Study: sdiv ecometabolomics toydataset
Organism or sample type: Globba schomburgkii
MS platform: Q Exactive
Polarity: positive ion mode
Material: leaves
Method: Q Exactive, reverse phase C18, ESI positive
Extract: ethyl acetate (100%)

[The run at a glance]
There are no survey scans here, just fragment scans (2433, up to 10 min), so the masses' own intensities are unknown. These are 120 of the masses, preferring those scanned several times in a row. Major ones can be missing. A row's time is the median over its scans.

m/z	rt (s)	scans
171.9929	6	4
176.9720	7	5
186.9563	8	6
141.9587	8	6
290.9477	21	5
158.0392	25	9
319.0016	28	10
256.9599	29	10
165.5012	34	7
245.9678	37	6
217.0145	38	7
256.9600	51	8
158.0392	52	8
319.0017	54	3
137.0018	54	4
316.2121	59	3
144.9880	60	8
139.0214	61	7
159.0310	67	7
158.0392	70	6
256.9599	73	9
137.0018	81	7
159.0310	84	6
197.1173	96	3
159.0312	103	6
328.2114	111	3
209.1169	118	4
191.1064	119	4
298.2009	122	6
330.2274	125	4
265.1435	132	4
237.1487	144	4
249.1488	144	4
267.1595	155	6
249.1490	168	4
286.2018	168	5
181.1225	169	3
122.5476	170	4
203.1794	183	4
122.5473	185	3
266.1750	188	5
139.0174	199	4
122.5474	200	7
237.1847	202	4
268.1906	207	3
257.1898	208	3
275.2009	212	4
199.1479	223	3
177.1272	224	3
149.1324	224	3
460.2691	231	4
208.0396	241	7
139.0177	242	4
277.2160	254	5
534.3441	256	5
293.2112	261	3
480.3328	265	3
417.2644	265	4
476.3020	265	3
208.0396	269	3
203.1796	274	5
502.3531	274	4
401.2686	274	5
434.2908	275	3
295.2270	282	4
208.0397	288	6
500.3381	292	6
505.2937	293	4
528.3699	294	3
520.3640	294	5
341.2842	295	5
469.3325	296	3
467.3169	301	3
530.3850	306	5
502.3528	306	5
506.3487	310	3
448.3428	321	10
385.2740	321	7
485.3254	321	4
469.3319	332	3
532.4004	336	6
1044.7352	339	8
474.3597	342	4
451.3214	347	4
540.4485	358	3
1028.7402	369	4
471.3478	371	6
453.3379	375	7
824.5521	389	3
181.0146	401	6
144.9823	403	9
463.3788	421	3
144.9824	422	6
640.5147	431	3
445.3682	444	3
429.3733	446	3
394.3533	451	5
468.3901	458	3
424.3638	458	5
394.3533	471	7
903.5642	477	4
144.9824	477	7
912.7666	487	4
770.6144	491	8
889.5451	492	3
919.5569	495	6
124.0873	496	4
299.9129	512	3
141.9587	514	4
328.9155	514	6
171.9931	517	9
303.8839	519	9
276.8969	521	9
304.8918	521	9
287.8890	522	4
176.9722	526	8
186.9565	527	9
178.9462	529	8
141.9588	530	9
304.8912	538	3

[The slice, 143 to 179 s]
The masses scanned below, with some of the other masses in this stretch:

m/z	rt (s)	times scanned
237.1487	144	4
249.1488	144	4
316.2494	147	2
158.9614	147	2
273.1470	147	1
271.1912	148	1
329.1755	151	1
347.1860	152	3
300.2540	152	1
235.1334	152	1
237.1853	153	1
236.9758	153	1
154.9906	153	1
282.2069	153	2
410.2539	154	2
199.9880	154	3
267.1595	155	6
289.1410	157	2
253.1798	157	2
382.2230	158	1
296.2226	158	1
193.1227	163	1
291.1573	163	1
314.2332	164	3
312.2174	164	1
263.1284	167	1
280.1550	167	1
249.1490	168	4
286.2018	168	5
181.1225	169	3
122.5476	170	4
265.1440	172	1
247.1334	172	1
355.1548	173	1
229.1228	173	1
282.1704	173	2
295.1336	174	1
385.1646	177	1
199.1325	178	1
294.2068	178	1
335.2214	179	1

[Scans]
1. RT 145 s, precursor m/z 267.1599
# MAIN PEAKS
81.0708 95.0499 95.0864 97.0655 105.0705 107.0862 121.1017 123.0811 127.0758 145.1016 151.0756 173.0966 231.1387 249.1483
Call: Ion formula C15H23O4+; adduct and structure open. (p = 1.00).
Fragment ions:
  81.0708 C6H9+ (loss of C9H14O4)
  95.0499 C6H7O+ (loss of C9H16O3)
  95.0864 C7H11+ (loss of C8H12O4)
  97.0655 C6H9O+ (loss of C9H14O3)
  105.0705 C8H9+ (loss of C7H14O4)
  107.0862 C8H11+ (loss of C7H12O4)
  121.1017 C9H13+ (loss of C6H10O4)
  123.0811 C8H11O+ (loss of C7H12O3)
  127.0758 C7H11O2+ (loss of C8H12O2)
  145.1016 C11H13+ (loss of C4H10O4)
  151.0756 C9H11O2+ (loss of C6H12O2)
  173.0966 C12H13O+
  231.1387 C15H19O2+ (loss of 2 H2O)
  249.1483 C15H21O3+ (loss of H2O)

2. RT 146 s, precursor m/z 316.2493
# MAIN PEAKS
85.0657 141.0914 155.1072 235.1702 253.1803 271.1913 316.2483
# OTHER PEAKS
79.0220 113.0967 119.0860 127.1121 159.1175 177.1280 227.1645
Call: Ion formula probably C17H34NO4+. (p = 0.53).
Fragment ions:
  85.0657 C5H9O+
  113.0967 C7H13O+
  119.0860 C9H11+
  127.1121 C8H15O+ (loss of C9H19NO3)
  141.0914 C8H13O2+ (loss of C9H21NO2)
  155.1072 C9H15O2+ (loss of C8H19NO2)
  159.1175 C12H15+
  227.1645 C13H23O3+ (loss of C4H11NO)
  235.1702 C15H23O2+
  253.1803 C15H25O3+
  271.1913 C15H27O4+ (loss of C2H7N)
  316.2483 precursor

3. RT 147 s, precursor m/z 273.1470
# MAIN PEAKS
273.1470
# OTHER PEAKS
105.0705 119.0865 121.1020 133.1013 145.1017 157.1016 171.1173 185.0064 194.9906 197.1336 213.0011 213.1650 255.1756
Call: Ion formula probably C15H22NaO3+. Another ion of the same compound would help confirm this. (p = 0.82).
Fragment ions:
  105.0705 C8H9+ (loss of C7H13NaO3)
  119.0865 C9H11+ (loss of C6H11NaO3)
  121.1020 C9H13+ (loss of C6H9NaO3)
  133.1013 C10H13+ (loss of C5H9NaO3)
  145.1017 C11H13+ (loss of C4H9NaO3)
  157.1016 C12H13+
  171.1173 C13H15+
  197.1336 C15H17+
  273.1470 precursor

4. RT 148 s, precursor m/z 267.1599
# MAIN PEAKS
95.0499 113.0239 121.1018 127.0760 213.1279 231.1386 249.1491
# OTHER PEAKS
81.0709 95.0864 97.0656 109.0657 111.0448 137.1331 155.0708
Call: Likely formula C15H22O4 ([M+H]+, ion C15H23O4+). (p = 0.77).
Fragment ions:
  81.0709 C6H9+ (loss of C9H14O4)
  95.0499 C6H7O+ (loss of C9H16O3)
  95.0864 C7H11+ (loss of C8H12O4)
  97.0656 C6H9O+ (loss of C9H14O3)
  109.0657 C7H9O+ (loss of C8H14O3)
  111.0448 C6H7O2+ (loss of C9H16O2)
  113.0239 C5H5O3+ (loss of C10H18O)
  121.1018 C9H13+ (loss of C6H10O4)
  127.0760 C7H11O2+ (loss of C8H12O2)
  137.1331 C10H17+ (loss of C5H6O4)
  155.0708 C8H11O3+ (loss of C7H12O)
  213.1279 C15H17O+ (loss of 3 H2O)
  231.1386 C15H19O2+ (loss of 2 H2O)
  249.1491 C15H21O3+ (loss of H2O)

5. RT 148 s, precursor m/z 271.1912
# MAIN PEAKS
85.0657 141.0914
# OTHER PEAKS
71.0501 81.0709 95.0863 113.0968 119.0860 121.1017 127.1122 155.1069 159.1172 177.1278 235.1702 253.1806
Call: Ion formula C15H27O4+; adduct and structure open. (p = 0.98).
Fragment ions:
  71.0501 C4H7O+
  81.0709 C6H9+ (loss of C9H18O4)
  85.0657 C5H9O+ (loss of C10H18O3)
  95.0863 C7H11+ (loss of C8H16O4)
  113.0968 C7H13O+ (loss of C8H14O3)
  119.0860 C9H11+
  121.1017 C9H13+ (loss of C6H14O4)
  127.1122 C8H15O+ (loss of C7H12O3)
  141.0914 C8H13O2+ (loss of C7H14O2)
  155.1069 C9H15O2+ (loss of C6H12O2)
  159.1172 C12H15+
  177.1278 C12H17O+
  235.1702 C15H23O2+ (loss of 2 H2O)
  253.1806 C15H25O3+ (loss of H2O)

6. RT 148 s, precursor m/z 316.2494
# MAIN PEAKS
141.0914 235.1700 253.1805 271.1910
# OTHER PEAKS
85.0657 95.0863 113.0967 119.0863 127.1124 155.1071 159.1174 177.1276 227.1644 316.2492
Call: Ion formula probably C17H34NO4+. (p = 0.53).
Fragment ions:
  85.0657 C5H9O+
  95.0863 C7H11+
  113.0967 C7H13O+
  119.0863 C9H11+
  127.1124 C8H15O+ (loss of C9H19NO3)
  141.0914 C8H13O2+ (loss of C9H21NO2)
  155.1071 C9H15O2+ (loss of C8H19NO2)
  159.1174 C12H15+
  227.1644 C13H23O3+ (loss of C4H11NO)
  235.1700 C15H23O2+
  253.1805 C15H25O3+
  271.1910 C15H27O4+ (loss of C2H7N)
  316.2492 precursor

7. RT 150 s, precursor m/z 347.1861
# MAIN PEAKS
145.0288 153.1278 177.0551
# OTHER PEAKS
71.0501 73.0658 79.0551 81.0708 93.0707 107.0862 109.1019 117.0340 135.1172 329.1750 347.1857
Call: Ion formula C20H27O5+; adduct and structure open. (p = 0.99).
Fragment ions:
  71.0501 C4H7O+
  79.0551 C6H7+
  81.0708 C6H9+
  93.0707 C7H9+
  107.0862 C8H11+
  109.1019 C8H13+
  117.0340 C8H5O+
  135.1172 C10H15+
  145.0288 C9H5O2+
  153.1278 C10H17O+ (loss of C10H10O4)
  177.0551 C10H9O3+ (loss of C10H18O2)
  329.1750 C20H25O4+ (loss of H2O)
  347.1857 precursor

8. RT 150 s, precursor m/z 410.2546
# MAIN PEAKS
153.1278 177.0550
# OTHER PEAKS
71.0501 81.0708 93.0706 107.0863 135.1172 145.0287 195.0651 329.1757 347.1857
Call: Likely formula C22H32O6 ([M+NH4]+, ion C22H36NO6+). (p = 0.94). Class: Cinnamic acids and derivatives.
Fragment ions:
  81.0708 C6H9+
  93.0706 C7H9+
  107.0863 C8H11+
  135.1172 C10H15+
  145.0287 C9H5O2+
  153.1278 C10H17O+
  177.0550 C10H9O3+
  195.0651 C10H11O4+
  329.1757 C20H25O4+
  347.1857 C20H27O5+
Ranked candidates for C22H32O6 [M+NH4]+:
  CCOC(C)(C)C(O)CCC(C)=CCOc1ccc(C=CC(=O)O)cc1OC (in silico), p=0.14
  something else, p=0.86

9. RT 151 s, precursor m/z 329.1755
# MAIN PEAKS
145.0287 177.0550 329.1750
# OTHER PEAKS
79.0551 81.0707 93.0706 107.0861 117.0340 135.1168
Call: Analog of (4,7,7-trimethyl-3-bicyclo[2.2.1]heptanyl) (E)-3-(4-hydroxy-3-methoxyphenyl)prop-2-enoate (COc1cc(C=CC(=O)OC2CC3CCC2(C)C3(C)C)ccc1O); mass difference -2.0157, -H2. Formula C20H24O4, [M+H]+. The formula is firmer than the structure.
Fragment ions:
  79.0551 C6H7+
  81.0707 C6H9+
  93.0706 C7H9+
  107.0861 C8H11+
  117.0340 C8H5O+
  135.1168 C10H15+ (loss of C10H10O4)
  145.0287 C9H5O2+ (loss of C11H20O2)
  177.0550 C10H9O3+ (loss of C10H16O)
  329.1750 precursor

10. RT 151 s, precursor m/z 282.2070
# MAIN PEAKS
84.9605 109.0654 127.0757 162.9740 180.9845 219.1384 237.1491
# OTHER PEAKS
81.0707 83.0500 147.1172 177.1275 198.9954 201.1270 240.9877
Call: Losses from the precursor: C2H7N to 237.1491. By mass alone: 147.1172 C11H15+, 83.0500 C5H7O+, 81.0707 C6H9+.

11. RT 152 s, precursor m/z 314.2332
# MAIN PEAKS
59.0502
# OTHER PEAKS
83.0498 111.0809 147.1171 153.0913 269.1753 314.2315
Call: Ion formula probably C17H32NO4+. (p = 0.59).
Fragment ions:
  59.0502 C3H7O+
  83.0498 C5H7O+
  111.0809 C7H11O+
  147.1171 C11H15+
  153.0913 C9H13O2+ (loss of C8H19NO2)
  269.1753 C15H25O4+ (loss of C2H7N)
  314.2315 precursor

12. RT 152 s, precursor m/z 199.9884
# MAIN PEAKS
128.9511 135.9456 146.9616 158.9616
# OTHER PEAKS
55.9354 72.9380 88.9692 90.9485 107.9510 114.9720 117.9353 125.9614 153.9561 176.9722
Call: Likely inorganic or metal-containing ion. (p = 0.80)

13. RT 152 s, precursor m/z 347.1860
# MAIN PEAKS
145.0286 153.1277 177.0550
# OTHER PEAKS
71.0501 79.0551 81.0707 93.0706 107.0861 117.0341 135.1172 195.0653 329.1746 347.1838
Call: Ion formula C20H27O5+; adduct and structure open. (p = 0.99).
Fragment ions:
  71.0501 C4H7O+
  79.0551 C6H7+
  81.0707 C6H9+
  93.0706 C7H9+
  107.0861 C8H11+
  117.0341 C8H5O+
  135.1172 C10H15+
  145.0286 C9H5O2+
  153.1277 C10H17O+ (loss of C10H10O4)
  177.0550 C10H9O3+ (loss of C10H18O2)
  195.0653 C10H11O4+ (loss of C10H16O)
  329.1746 C20H25O4+ (loss of H2O)
  347.1838 precursor

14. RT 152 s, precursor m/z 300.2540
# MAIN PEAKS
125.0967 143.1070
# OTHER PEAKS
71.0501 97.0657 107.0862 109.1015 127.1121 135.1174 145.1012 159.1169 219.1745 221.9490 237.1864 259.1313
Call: Ion formula probably C17H34NO3+. (p = 0.71).
Fragment ions:
  71.0501 C4H7O+
  97.0657 C6H9O+
  107.0862 C8H11+
  109.1015 C8H13+ (loss of C9H21NO3)
  125.0967 C8H13O+ (loss of C9H21NO2)
  127.1121 C8H15O+ (loss of C9H19NO2)
  135.1174 C10H15+
  143.1070 C8H15O2+ (loss of C9H19NO)
  145.1012 C11H13+
  159.1169 C12H15+
  219.1745 C15H23O+
  237.1864 C15H25O2+

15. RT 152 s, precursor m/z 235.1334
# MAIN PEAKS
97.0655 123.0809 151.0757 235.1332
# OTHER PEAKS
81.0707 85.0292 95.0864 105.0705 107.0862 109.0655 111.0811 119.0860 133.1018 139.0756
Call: Ion formula C14H19O3+; adduct and structure open. (p = 0.99).
Fragment ions:
  81.0707 C6H9+ (loss of C8H10O3)
  85.0292 C4H5O2+ (loss of C10H14O)
  95.0864 C7H11+ (loss of C7H8O3)
  97.0655 C6H9O+ (loss of C8H10O2)
  105.0705 C8H9+ (loss of C6H10O3)
  107.0862 C8H11+ (loss of C6H8O3)
  109.0655 C7H9O+ (loss of C7H10O2)
  111.0811 C7H11O+ (loss of C7H8O2)
  119.0860 C9H11+ (loss of C5H8O3)
  123.0809 C8H11O+ (loss of C6H8O2)
  133.1018 C10H13+ (loss of C4H6O3)
  139.0756 C8H11O2+ (loss of C6H8O)
  151.0757 C9H11O2+ (loss of C5H8O)
  235.1332 precursor

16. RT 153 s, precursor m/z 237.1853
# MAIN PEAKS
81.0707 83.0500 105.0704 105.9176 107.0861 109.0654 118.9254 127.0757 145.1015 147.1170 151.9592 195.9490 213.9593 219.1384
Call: Ion formula C15H25O2+; adduct and structure open. (p = 0.99).
Fragment ions:
  81.0707 C6H9+ (loss of C9H16O2)
  83.0500 C5H7O+ (loss of C10H18O)
  105.0704 C8H9+ (loss of C7H16O2)
  107.0861 C8H11+ (loss of C7H14O2)
  109.0654 C7H9O+ (loss of C8H16O)
  127.0757 C7H11O2+ (loss of C8H14)
  147.1170 C11H15+ (loss of C4H10O2)
Ranked candidates for C15H24O2 [M+H]+:
  Capsidiol, C=C(C)C1CC=C2C(O)CC(O)C(C)C2(C)C1, p=0.17
  something else, p=0.83

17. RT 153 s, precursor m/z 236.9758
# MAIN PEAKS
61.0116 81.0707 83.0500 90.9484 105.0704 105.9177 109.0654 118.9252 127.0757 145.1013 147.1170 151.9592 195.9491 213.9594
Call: Unassigned.

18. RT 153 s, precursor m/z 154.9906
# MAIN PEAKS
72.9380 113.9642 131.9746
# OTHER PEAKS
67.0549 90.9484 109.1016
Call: Likely inorganic or metal-containing ion. (p = 0.80)

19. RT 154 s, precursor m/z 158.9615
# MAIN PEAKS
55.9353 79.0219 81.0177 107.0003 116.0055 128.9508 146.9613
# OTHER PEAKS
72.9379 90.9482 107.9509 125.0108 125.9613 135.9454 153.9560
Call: Likely salt cluster ion. (p = 0.80)

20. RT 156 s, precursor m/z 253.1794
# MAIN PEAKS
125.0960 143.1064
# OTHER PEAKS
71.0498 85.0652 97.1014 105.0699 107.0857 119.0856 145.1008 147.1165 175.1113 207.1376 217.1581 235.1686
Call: Likely formula C15H24O3 ([M+H]+, ion C15H25O3+). (p = 0.79).
Fragment ions:
  71.0498 C4H7O+ (loss of C11H18O2)
  85.0652 C5H9O+ (loss of C10H16O2)
  97.1014 C7H13+ (loss of C8H12O3)
  105.0699 C8H9+ (loss of C7H16O3)
  107.0857 C8H11+ (loss of C7H14O3)
  119.0856 C9H11+ (loss of C6H14O3)
  125.0960 C8H13O+ (loss of C7H12O2)
  143.1064 C8H15O2+ (loss of C7H10O)
  147.1165 C11H15+ (loss of C4H10O3)
  175.1113 C12H15O+
  207.1376 C13H19O2+ (loss of C2H6O)
  217.1581 C15H21O+ (loss of 2 H2O)
  235.1686 C15H23O2+ (loss of H2O)

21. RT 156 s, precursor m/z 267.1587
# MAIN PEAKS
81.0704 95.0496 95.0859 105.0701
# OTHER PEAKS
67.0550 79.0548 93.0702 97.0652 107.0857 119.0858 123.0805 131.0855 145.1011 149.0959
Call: Ion formula C15H23O4+; adduct and structure open. (p = 1.00). Class: Prenol lipids.
Fragment ions:
  67.0550 C5H7+
  79.0548 C6H7+ (loss of C9H16O4)
  81.0704 C6H9+ (loss of C9H14O4)
  93.0702 C7H9+ (loss of C8H14O4)
  95.0496 C6H7O+ (loss of C9H16O3)
  95.0859 C7H11+ (loss of C8H12O4)
  97.0652 C6H9O+ (loss of C9H14O3)
  105.0701 C8H9+ (loss of C7H14O4)
  107.0857 C8H11+ (loss of C7H12O4)
  119.0858 C9H11+ (loss of C6H12O4)
  123.0805 C8H11O+ (loss of C7H12O3)
  131.0855 C10H11+ (loss of C5H12O4)
  145.1011 C11H13+ (loss of C4H10O4)
  149.0959 C10H13O+ (loss of C5H10O3)

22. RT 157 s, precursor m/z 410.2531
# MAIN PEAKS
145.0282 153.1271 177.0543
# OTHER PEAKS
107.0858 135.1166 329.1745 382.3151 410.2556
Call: Likely formula C22H32O6 ([M+NH4]+, ion C22H36NO6+). (p = 0.94). Class: Cinnamic acids and derivatives.
Fragment ions:
  107.0858 C8H11+
  135.1166 C10H15+
  145.0282 C9H5O2+
  153.1271 C10H17O+
  177.0543 C10H9O3+
  329.1745 C20H25O4+
  410.2556 precursor
Ranked candidates for C22H32O6 [M+NH4]+:
  CCOC(C)(C)C(O)CCC(C)=CCOc1ccc(C=CC(=O)O)cc1OC (in silico), p=0.14
  something else, p=0.86

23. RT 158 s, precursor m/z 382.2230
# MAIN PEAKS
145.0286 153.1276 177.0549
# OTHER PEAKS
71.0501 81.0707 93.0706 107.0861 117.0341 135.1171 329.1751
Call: Likely formula C20H28O6 ([M+NH4]+, ion C20H32NO6+). (p = 0.99). Class: Cinnamic acids and derivatives.
Fragment ions:
  71.0501 C4H7O+
  81.0707 C6H9+
  93.0706 C7H9+
  107.0861 C8H11+
  117.0341 C8H5O+
  135.1171 C10H15+
  145.0286 C9H5O2+
  153.1276 C10H17O+
  177.0549 C10H9O3+
  329.1751 C20H25O4+ (loss of 2 H2O + NH3)

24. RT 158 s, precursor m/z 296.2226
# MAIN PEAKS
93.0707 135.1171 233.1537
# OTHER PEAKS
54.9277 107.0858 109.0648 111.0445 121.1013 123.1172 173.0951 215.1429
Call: Ion formula probably C17H30NO3+. (p = 0.83).
Fragment ions:
  93.0707 C7H9+
  107.0858 C8H11+ (loss of C9H19NO3)
  109.0648 C7H9O+ (loss of C10H21NO2)
  111.0445 C6H7O2+ (loss of C11H23NO)
  121.1013 C9H13+ (loss of C8H17NO3)
  123.1172 C9H15+ (loss of C8H15NO3)
  135.1171 C10H15+ (loss of C7H15NO3)
  215.1429 C15H19O+
  233.1537 C15H21O2+

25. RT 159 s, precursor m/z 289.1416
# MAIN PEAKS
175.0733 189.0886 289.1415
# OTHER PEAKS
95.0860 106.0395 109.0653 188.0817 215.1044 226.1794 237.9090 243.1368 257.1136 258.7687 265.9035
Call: Elutes with scan 4, and together they fit one molecule, C15H22O4, as [M+H]+ there and [M+Na]+ here. So this ion is probably C15H22NaO4+.
Fragment ions:
  109.0653 C7H9O+ (loss of C8H13NaO3)
  175.0733 C9H12NaO2+ (loss of C6H10O2)
  189.0886 C10H14NaO2+ (loss of C5H8O2)
  243.1368 C14H20NaO2+ (loss of CH2O2)
  289.1415 precursor

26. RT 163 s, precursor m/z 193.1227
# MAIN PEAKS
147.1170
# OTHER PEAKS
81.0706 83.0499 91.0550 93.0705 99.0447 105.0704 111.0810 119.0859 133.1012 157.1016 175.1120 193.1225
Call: Ion formula C12H17O2+; adduct and structure open. (p = 1.00).
Fragment ions:
  81.0706 C6H9+ (loss of C6H8O2)
  83.0499 C5H7O+ (loss of C7H10O)
  93.0705 C7H9+ (loss of C5H8O2)
  99.0447 C5H7O2+ (loss of C7H10)
  105.0704 C8H9+ (loss of C4H8O2)
  111.0810 C7H11O+ (loss of C5H6O)
  119.0859 C9H11+ (loss of C3H6O2)
  133.1012 C10H13+ (loss of C2H4O2)
  147.1170 C11H15+ (loss of CH2O2)
  175.1120 C12H15O+ (loss of H2O)
  193.1225 precursor

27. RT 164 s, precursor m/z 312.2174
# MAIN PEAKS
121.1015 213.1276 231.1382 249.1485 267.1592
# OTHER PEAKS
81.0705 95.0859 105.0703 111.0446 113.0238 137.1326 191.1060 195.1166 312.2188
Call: Ion formula probably C17H30NO4+. (p = 0.76).
Fragment ions:
  95.0859 C7H11+
  105.0703 C8H9+
  111.0446 C6H7O2+
  113.0238 C5H5O3+ (loss of C12H25NO)
  121.1015 C9H13+ (loss of C8H17NO4)
  137.1326 C10H17+ (loss of C7H13NO4)
  195.1166 C15H15+
  213.1276 C15H17O+
  231.1382 C15H19O2+
  249.1485 C15H21O3+
  267.1592 C15H23O4+ (loss of C2H7N)
  312.2188 precursor

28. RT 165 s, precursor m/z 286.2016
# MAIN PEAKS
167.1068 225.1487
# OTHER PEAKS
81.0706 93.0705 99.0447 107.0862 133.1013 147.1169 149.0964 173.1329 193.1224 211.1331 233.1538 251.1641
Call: Ion formula C15H28NO4+; adduct and structure open. (p = 1.00).
Fragment ions:
  81.0706 C6H9+
  93.0705 C7H9+ (loss of C8H19NO4)
  99.0447 C5H7O2+ (loss of C10H21NO2)
  107.0862 C8H11+ (loss of C7H17NO4)
  133.1013 C10H13+
  147.1169 C11H15+
  149.0964 C10H13O+
  167.1068 C10H15O2+ (loss of C5H13NO2)
  173.1329 C13H17+
  193.1224 C12H17O2+
  211.1331 C12H19O3+ (loss of C3H9NO)
  225.1487 C13H21O3+ (loss of C2H7NO)
  233.1538 C15H21O2+ (loss of 2 H2O + NH3)
  251.1641 C15H23O3+ (loss of H2O + NH3)

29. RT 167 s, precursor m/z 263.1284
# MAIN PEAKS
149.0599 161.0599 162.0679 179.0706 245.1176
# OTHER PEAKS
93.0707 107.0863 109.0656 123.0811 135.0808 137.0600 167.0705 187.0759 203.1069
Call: Ion formula C15H19O4+; adduct and structure open. (p = 1.00).
Fragment ions:
  93.0707 C7H9+ (loss of C8H10O4)
  107.0863 C8H11+ (loss of C7H8O4)
  109.0656 C7H9O+ (loss of C8H10O3)
  123.0811 C8H11O+ (loss of C7H8O3)
  135.0808 C9H11O+ (loss of C6H8O3)
  137.0600 C8H9O2+ (loss of C7H10O2)
  149.0599 C9H9O2+ (loss of C6H10O2)
  161.0599 C10H9O2+ (loss of C5H10O2)
  162.0679 C10H10O2+•
  167.0705 C9H11O3+ (loss of C6H8O)
  179.0706 C10H11O3+ (loss of C5H8O)
  187.0759 C12H11O2+ (loss of C3H8O2)
  203.1069 C13H15O2+ (loss of C2H4O2)
  245.1176 C15H17O3+ (loss of H2O)

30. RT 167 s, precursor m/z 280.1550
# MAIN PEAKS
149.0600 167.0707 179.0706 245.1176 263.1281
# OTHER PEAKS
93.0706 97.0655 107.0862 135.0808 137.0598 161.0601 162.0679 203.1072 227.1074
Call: Likely formula C15H18O4 ([M+NH4]+, ion C15H22NO4+). (p = 0.98).
Fragment ions:
  93.0706 C7H9+ (loss of C8H13NO4)
  97.0655 C6H9O+ (loss of C9H13NO3)
  107.0862 C8H11+ (loss of C7H11NO4)
  135.0808 C9H11O+ (loss of C6H11NO3)
  137.0598 C8H9O2+ (loss of C7H13NO2)
  149.0600 C9H9O2+ (loss of C6H13NO2)
  161.0601 C10H9O2+ (loss of C5H13NO2)
  162.0679 C10H10O2+•
  167.0707 C9H11O3+ (loss of C6H11NO)
  179.0706 C10H11O3+ (loss of C5H11NO)
  203.1072 C13H15O2+ (loss of C2H7NO2)
  227.1074 C15H15O2+ (loss of 2 H2O + NH3)
  245.1176 C15H17O3+ (loss of H2O + NH3)
  263.1281 C15H19O4+ (loss of NH3)

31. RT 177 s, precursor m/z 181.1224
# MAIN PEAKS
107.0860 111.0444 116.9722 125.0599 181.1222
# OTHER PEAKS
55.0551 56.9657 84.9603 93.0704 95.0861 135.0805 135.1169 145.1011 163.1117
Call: Ion formula C11H17O2+; adduct and structure open. (p = 1.00).
Fragment ions:
  55.0551 C4H7+ (loss of C7H10O2)
  93.0704 C7H9+ (loss of C4H8O2)
  95.0861 C7H11+ (loss of C4H6O2)
  107.0860 C8H11+ (loss of C3H6O2)
  111.0444 C6H7O2+ (loss of C5H10)
  125.0599 C7H9O2+ (loss of C4H8)
  135.0805 C9H11O+ (loss of C2H6O)
  135.1169 C10H15+ (loss of CH2O2)
  145.1011 C11H13+ (loss of 2 H2O)
  163.1117 C11H15O+ (loss of H2O)
  181.1222 precursor

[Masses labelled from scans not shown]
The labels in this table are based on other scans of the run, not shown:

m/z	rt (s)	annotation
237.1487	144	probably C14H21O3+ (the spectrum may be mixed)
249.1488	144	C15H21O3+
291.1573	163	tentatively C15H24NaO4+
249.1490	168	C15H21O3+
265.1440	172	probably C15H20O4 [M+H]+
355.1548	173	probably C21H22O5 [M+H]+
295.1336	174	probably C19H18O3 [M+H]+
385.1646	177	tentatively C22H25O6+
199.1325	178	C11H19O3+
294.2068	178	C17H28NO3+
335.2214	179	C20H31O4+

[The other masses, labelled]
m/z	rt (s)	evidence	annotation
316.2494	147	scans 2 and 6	tentatively C17H34NO4+
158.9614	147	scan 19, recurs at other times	probably a salt cluster ion (perhaps background, or a peak's tail)
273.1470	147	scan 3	tentatively C15H22NaO3+
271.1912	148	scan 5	C15H27O4+
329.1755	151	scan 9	probably C20H24O4 [M+H]+
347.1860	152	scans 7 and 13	C20H27O5+
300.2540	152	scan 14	tentatively C17H34NO3+
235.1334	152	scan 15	C14H19O3+
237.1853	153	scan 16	C15H25O2+
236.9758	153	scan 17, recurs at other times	unlabelled (perhaps background, or a peak's tail)
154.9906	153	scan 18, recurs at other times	probably an inorganic or metal-containing ion (perhaps background, or a peak's tail)
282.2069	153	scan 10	unlabelled
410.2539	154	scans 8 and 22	probably C22H32O6 [M+NH4]+
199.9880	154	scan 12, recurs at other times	probably an inorganic or metal-containing ion (perhaps background, or a peak's tail)
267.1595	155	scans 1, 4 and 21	probably C15H22O4 [M+H]+
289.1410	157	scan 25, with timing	probably [M+Na]+ of the molecule that gives 267.1595 (C15H22O4)
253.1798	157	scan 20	probably C15H24O3 [M+H]+
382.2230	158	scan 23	probably C20H28O6 [M+NH4]+
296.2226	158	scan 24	tentatively C17H30NO3+
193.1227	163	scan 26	C12H17O2+
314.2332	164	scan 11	tentatively C17H32NO4+
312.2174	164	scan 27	tentatively C17H30NO4+
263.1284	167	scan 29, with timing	probably [M+H]+ of the molecule that gives 280.1550 (C15H18O4)
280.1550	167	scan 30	probably C15H18O4 [M+NH4]+
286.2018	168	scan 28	C15H28NO4+
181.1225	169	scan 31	C11H17O2+
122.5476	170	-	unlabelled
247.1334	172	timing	probably [M+H-H2O]+ of the molecule that gives 265.1440 (C15H20O4)
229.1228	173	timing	probably [M+H-2H2O]+ of the molecule that gives 265.1440 (C15H20O4)
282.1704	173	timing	probably [M+NH4]+ of the molecule that gives 265.1440 (C15H20O4)

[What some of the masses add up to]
- At 155 s, 2 masses probably come from one molecule, C15H22O4: 267.1595 [M+H]+ and 289.1410 [M+Na]+.
- At 167 s, 2 masses probably come from one molecule, C15H18O4: 280.1550 [M+NH4]+ and 263.1284 [M+H]+.
- At 172 s, 4 masses probably come from one molecule, C15H20O4: 265.1440 [M+H]+, 282.1704 [M+NH4]+, 247.1334 [M+H-H2O]+ and 229.1228 [M+H-2H2O]+.